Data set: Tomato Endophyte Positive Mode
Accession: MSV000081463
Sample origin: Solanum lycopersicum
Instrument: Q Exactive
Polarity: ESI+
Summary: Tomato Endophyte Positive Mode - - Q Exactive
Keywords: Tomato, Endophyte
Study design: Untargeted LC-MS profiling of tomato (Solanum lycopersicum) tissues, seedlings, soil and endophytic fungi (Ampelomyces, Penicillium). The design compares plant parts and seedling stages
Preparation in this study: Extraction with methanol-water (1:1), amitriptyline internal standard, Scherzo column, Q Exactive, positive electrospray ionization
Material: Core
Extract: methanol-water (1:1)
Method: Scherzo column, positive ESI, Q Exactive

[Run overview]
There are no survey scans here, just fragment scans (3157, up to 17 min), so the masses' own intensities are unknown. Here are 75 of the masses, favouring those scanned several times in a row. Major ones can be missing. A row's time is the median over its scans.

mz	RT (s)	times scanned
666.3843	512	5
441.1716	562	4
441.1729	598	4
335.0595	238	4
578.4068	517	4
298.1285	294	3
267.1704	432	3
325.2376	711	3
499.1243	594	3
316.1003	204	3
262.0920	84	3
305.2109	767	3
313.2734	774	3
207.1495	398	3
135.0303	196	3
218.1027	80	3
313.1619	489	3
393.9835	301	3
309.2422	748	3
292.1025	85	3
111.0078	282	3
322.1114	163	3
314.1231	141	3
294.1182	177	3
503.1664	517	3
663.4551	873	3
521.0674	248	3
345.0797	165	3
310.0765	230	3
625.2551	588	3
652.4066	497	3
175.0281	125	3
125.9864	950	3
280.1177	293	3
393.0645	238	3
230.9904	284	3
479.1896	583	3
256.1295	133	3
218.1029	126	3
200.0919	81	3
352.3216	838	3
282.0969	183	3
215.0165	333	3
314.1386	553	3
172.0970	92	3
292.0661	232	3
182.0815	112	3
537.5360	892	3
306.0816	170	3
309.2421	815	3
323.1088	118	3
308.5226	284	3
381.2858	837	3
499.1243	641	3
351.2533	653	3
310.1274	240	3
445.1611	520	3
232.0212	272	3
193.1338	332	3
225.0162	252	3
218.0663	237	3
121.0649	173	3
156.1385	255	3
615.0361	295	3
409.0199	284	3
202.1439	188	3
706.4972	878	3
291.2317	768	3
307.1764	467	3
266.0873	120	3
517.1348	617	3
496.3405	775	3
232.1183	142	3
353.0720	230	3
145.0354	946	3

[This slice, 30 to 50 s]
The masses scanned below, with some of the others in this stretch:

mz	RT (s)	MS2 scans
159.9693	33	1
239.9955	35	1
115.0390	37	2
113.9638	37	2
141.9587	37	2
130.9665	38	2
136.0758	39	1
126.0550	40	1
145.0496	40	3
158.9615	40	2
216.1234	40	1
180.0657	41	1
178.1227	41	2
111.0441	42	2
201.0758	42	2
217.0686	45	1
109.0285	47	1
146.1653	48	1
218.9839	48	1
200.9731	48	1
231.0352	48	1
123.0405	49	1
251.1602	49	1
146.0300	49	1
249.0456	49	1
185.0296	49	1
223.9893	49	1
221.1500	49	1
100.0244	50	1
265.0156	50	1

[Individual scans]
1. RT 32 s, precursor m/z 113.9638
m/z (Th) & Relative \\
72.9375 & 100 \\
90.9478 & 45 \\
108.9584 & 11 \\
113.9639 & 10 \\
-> Reads as iron adduct ion (FeC2H4NO+). Confidence 0.97.

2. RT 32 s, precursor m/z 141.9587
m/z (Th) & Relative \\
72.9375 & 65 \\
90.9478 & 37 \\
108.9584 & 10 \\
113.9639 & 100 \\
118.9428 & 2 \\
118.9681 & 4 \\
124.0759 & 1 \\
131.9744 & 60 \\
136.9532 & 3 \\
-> Likely inorganic or metal-containing ion. Confidence 0.80.

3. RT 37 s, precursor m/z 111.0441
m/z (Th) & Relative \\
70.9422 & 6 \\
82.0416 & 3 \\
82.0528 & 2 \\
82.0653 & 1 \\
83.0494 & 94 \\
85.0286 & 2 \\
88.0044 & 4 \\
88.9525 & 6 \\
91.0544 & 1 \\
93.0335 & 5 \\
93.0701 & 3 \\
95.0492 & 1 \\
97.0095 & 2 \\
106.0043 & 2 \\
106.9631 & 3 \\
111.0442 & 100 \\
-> Likely formula C6H6O2 ([M+H]+, ion C6H7O2+). Confidence 0.82.
Candidates for C6H6O2 [M+H]+, with the chance of each: Hydroquinone, Oc1ccc(O)cc1: 9%; Resorcinol, Oc1cccc(O)c1: 6%; Catechol, Oc1ccccc1O: 6%; 5-Methylfurfural, Cc1ccc(C=O)o1: 4%; not listed: 75%
Annotated peaks: 111.0442 = C6H7O2+ precursor; 93.0335 = C6H5O+ (H2O lost); 83.0494 = C5H7O+ (CO lost)

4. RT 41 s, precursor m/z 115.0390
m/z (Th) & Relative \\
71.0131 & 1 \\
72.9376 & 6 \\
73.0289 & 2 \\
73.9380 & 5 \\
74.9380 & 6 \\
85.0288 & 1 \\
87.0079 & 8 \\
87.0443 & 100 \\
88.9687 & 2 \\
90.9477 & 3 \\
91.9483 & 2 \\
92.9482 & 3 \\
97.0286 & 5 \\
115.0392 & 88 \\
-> Likely formula C5H6O3 ([M+H]+, ion C5H7O3+). Confidence 0.89.
Candidates for C5H6O3 [M+H]+, with the chance of each: 2,3-dihydro-1,4-dioxepin-5-one, O=C1C=COCCO1: 10%; 2H-pyran-4,5-diol, OC1=CCOC=C1O: 3%; not listed: 87%
Annotated peaks: 115.0392 = C5H7O3+ precursor; 97.0286 = C5H5O2+ (H2O lost); 87.0443 = C4H7O2+ (CO lost); 87.0079 = C3H3O3+ (C2H4 lost)

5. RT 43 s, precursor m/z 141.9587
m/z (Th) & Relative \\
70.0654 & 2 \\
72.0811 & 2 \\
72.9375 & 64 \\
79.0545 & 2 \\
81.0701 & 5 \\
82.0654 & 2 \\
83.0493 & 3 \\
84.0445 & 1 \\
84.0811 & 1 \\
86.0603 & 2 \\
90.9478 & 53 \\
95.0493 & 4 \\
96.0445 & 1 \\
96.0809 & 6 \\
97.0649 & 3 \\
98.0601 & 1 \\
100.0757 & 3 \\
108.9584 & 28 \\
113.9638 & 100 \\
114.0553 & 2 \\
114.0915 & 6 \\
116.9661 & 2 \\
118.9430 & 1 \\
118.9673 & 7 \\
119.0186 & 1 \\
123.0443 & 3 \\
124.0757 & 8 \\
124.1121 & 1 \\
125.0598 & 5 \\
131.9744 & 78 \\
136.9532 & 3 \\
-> Likely inorganic or metal-containing ion. Confidence 0.80.

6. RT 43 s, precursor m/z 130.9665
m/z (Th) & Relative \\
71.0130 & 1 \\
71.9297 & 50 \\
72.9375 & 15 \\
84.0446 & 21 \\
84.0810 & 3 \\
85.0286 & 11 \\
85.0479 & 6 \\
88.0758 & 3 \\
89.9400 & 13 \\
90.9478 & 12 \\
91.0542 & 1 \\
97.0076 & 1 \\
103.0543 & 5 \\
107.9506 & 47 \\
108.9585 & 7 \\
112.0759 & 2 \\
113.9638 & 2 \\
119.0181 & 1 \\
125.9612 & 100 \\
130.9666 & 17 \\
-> Likely inorganic or metal-containing ion. Confidence 0.80.

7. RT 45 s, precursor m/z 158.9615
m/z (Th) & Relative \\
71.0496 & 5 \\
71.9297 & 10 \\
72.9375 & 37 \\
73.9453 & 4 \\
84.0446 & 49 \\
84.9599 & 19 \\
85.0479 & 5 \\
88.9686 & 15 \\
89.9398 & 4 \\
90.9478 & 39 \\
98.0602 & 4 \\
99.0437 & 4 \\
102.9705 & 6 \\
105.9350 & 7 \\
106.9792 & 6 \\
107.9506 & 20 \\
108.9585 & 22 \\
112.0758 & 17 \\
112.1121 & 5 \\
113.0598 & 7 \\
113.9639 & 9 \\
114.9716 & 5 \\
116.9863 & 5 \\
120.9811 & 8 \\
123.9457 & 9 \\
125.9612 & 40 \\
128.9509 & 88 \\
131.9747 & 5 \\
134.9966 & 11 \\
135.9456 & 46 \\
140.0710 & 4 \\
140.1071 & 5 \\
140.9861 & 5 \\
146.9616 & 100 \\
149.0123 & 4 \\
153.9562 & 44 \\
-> Likely salt cluster ion. Confidence 0.80.

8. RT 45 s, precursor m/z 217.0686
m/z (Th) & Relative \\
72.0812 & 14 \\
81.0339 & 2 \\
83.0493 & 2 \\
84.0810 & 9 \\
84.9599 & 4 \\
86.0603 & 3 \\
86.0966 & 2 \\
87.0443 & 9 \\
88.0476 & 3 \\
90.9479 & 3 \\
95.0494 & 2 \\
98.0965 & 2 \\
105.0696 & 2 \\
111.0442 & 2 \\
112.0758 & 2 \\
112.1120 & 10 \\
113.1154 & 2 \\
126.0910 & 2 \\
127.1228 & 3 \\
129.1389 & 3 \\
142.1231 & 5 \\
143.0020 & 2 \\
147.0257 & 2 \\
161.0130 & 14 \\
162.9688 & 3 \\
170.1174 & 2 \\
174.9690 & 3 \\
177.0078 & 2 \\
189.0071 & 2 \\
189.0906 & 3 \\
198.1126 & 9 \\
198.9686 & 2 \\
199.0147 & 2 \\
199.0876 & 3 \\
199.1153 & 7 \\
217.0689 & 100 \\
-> Likely inorganic or metal-containing ion. This scan alone may not settle the call. Confidence 0.78.

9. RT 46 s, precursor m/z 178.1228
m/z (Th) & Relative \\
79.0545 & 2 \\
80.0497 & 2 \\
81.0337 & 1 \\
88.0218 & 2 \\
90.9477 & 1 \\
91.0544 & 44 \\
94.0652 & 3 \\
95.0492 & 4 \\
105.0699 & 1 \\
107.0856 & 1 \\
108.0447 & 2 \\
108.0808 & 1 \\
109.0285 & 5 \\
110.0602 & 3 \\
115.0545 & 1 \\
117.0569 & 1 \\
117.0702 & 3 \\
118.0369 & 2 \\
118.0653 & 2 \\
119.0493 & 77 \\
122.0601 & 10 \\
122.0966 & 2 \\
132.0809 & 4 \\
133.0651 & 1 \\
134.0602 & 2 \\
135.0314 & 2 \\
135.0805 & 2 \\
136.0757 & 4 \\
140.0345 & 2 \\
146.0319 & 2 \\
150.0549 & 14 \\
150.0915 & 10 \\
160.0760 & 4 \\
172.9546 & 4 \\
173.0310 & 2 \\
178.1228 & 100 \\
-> Composition C11H16NO+; not identified further. Confidence 1.00.
Annotated peaks: 178.1228 = C11H16NO+ precursor; 150.0915 = C9H12NO+ (C2H4 lost); 136.0757 = C8H10NO+ (C3H6 lost); 132.0809 = C9H10N+ (C2H6O lost); 122.0601 = C7H8NO+ (C4H8 lost); 119.0493 = C8H7O+ (C3H9N lost); 110.0602 = C6H8NO+ (C5H8 lost); 95.0492 = C6H7O+ (C5H9N lost); 94.0652 = C6H8N+ (C5H8O lost); 91.0544 = C7H7+ (C4H9NO lost)

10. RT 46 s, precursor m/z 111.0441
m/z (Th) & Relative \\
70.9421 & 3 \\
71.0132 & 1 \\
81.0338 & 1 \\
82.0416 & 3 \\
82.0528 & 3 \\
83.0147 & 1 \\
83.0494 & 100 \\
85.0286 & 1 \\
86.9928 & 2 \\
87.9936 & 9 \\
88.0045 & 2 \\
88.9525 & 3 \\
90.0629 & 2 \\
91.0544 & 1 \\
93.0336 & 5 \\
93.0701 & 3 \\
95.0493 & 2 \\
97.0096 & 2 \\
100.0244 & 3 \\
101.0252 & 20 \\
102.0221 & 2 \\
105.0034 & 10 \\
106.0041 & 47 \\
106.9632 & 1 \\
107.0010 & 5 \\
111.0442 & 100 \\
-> Likely formula C6H6O2 ([M+H]+, ion C6H7O2+). Confidence 0.80.
Candidates for C6H6O2 [M+H]+, with the chance of each: Hydroquinone, Oc1ccc(O)cc1: 9%; Resorcinol, Oc1cccc(O)c1: 6%; Catechol, Oc1ccccc1O: 6%; 5-Methylfurfural, Cc1ccc(C=O)o1: 4%; not listed: 75%
Annotated peaks: 111.0442 = C6H7O2+ precursor; 93.0336 = C6H5O+ (H2O lost); 83.0494 = C5H7O+ (CO lost)

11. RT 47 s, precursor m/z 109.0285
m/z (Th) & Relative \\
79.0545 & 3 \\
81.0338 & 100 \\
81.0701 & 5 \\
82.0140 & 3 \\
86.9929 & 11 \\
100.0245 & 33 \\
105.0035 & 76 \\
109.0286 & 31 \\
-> [M+H]+ of C6H4O2; best candidate, uncertain: 1,4-benzoquinone, O=C1C=CC(=O)C=C1.

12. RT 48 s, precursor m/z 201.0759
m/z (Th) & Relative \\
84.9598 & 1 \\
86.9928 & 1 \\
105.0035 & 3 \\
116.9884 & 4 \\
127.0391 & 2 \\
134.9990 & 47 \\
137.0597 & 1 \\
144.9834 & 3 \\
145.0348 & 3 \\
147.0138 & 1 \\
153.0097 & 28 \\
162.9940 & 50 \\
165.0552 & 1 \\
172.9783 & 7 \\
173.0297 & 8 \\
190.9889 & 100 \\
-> Composition C9H13O5+; not identified further. This scan alone may not settle the call. Much of the strong signal is not assigned to this ion.

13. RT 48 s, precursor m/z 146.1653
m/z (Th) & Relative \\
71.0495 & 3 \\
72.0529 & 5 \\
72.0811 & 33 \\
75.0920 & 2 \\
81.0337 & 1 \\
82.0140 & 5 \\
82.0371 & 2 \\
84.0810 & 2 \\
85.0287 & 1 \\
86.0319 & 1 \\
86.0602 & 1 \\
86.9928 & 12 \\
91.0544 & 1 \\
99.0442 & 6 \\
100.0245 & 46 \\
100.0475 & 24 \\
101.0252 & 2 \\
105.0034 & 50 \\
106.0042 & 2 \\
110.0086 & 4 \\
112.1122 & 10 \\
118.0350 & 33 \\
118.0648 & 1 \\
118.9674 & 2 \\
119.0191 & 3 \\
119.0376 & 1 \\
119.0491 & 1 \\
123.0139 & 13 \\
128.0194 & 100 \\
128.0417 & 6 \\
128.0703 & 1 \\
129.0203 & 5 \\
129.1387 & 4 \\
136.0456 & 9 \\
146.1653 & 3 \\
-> Composition C7H20N3+; not identified further. Much of the strong signal is not assigned to this ion.

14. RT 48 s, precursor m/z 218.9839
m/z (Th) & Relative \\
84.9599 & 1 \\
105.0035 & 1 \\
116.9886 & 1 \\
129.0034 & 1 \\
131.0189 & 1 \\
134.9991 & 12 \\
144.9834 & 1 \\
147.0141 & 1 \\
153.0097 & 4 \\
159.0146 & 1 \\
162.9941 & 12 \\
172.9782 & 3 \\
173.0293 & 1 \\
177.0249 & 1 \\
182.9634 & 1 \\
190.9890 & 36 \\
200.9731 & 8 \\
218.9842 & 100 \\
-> Reads as calcium adduct ion (CaC8H5NO4+). Confidence 0.87.

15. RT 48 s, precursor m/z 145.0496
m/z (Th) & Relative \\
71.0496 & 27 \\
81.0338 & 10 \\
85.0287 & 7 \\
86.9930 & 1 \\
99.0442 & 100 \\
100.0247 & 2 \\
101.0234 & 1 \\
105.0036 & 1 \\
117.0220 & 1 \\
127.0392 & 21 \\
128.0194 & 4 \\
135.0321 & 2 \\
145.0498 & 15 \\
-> Composition C6H9O4+; not identified further. Confidence 1.00.
Annotated peaks: 145.0498 = C6H9O4+ precursor; 127.0392 = C6H7O3+ (H2O lost); 99.0442 = C5H7O2+ (CH2O2 lost); 85.0287 = C4H5O2+ (C2H4O2 lost); 81.0338 = C5H5O+ (CH2O2 + H2O lost); 71.0496 = C4H7O+ (C2H2O3 lost)

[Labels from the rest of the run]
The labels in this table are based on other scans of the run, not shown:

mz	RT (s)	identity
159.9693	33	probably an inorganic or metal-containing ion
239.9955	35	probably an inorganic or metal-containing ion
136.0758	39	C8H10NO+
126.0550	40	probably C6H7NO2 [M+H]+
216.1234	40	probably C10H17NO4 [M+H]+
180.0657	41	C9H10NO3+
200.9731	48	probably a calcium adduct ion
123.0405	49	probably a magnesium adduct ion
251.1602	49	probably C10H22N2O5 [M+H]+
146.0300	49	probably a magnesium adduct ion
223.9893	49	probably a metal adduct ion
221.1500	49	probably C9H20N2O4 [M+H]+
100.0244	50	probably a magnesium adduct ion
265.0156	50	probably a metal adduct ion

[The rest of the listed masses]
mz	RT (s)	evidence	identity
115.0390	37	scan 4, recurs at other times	probably C5H6O3 [M+H]+ (perhaps background, or a peak's tail)
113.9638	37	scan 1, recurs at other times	probably an iron adduct ion (perhaps background, or a peak's tail)
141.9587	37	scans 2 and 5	probably an inorganic or metal-containing ion
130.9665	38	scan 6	probably an inorganic or metal-containing ion
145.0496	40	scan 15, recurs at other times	C6H9O4+ (perhaps background, or a peak's tail)
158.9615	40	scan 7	probably a salt cluster ion
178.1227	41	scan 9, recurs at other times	C11H16NO+ (perhaps background, or a peak's tail)
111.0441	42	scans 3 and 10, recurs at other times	probably C6H6O2 [M+H]+ (perhaps background, or a peak's tail)
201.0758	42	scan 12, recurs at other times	probably C9H13O5+ (the spectrum may be mixed) (perhaps background, or a peak's tail)
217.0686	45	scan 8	probably an inorganic or metal-containing ion
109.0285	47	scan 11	tentatively 1,4-benzoquinone, C6H4O2 [M+H]+
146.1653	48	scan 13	probably C7H20N3+ (the spectrum may be mixed)
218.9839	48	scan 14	probably a calcium adduct ion
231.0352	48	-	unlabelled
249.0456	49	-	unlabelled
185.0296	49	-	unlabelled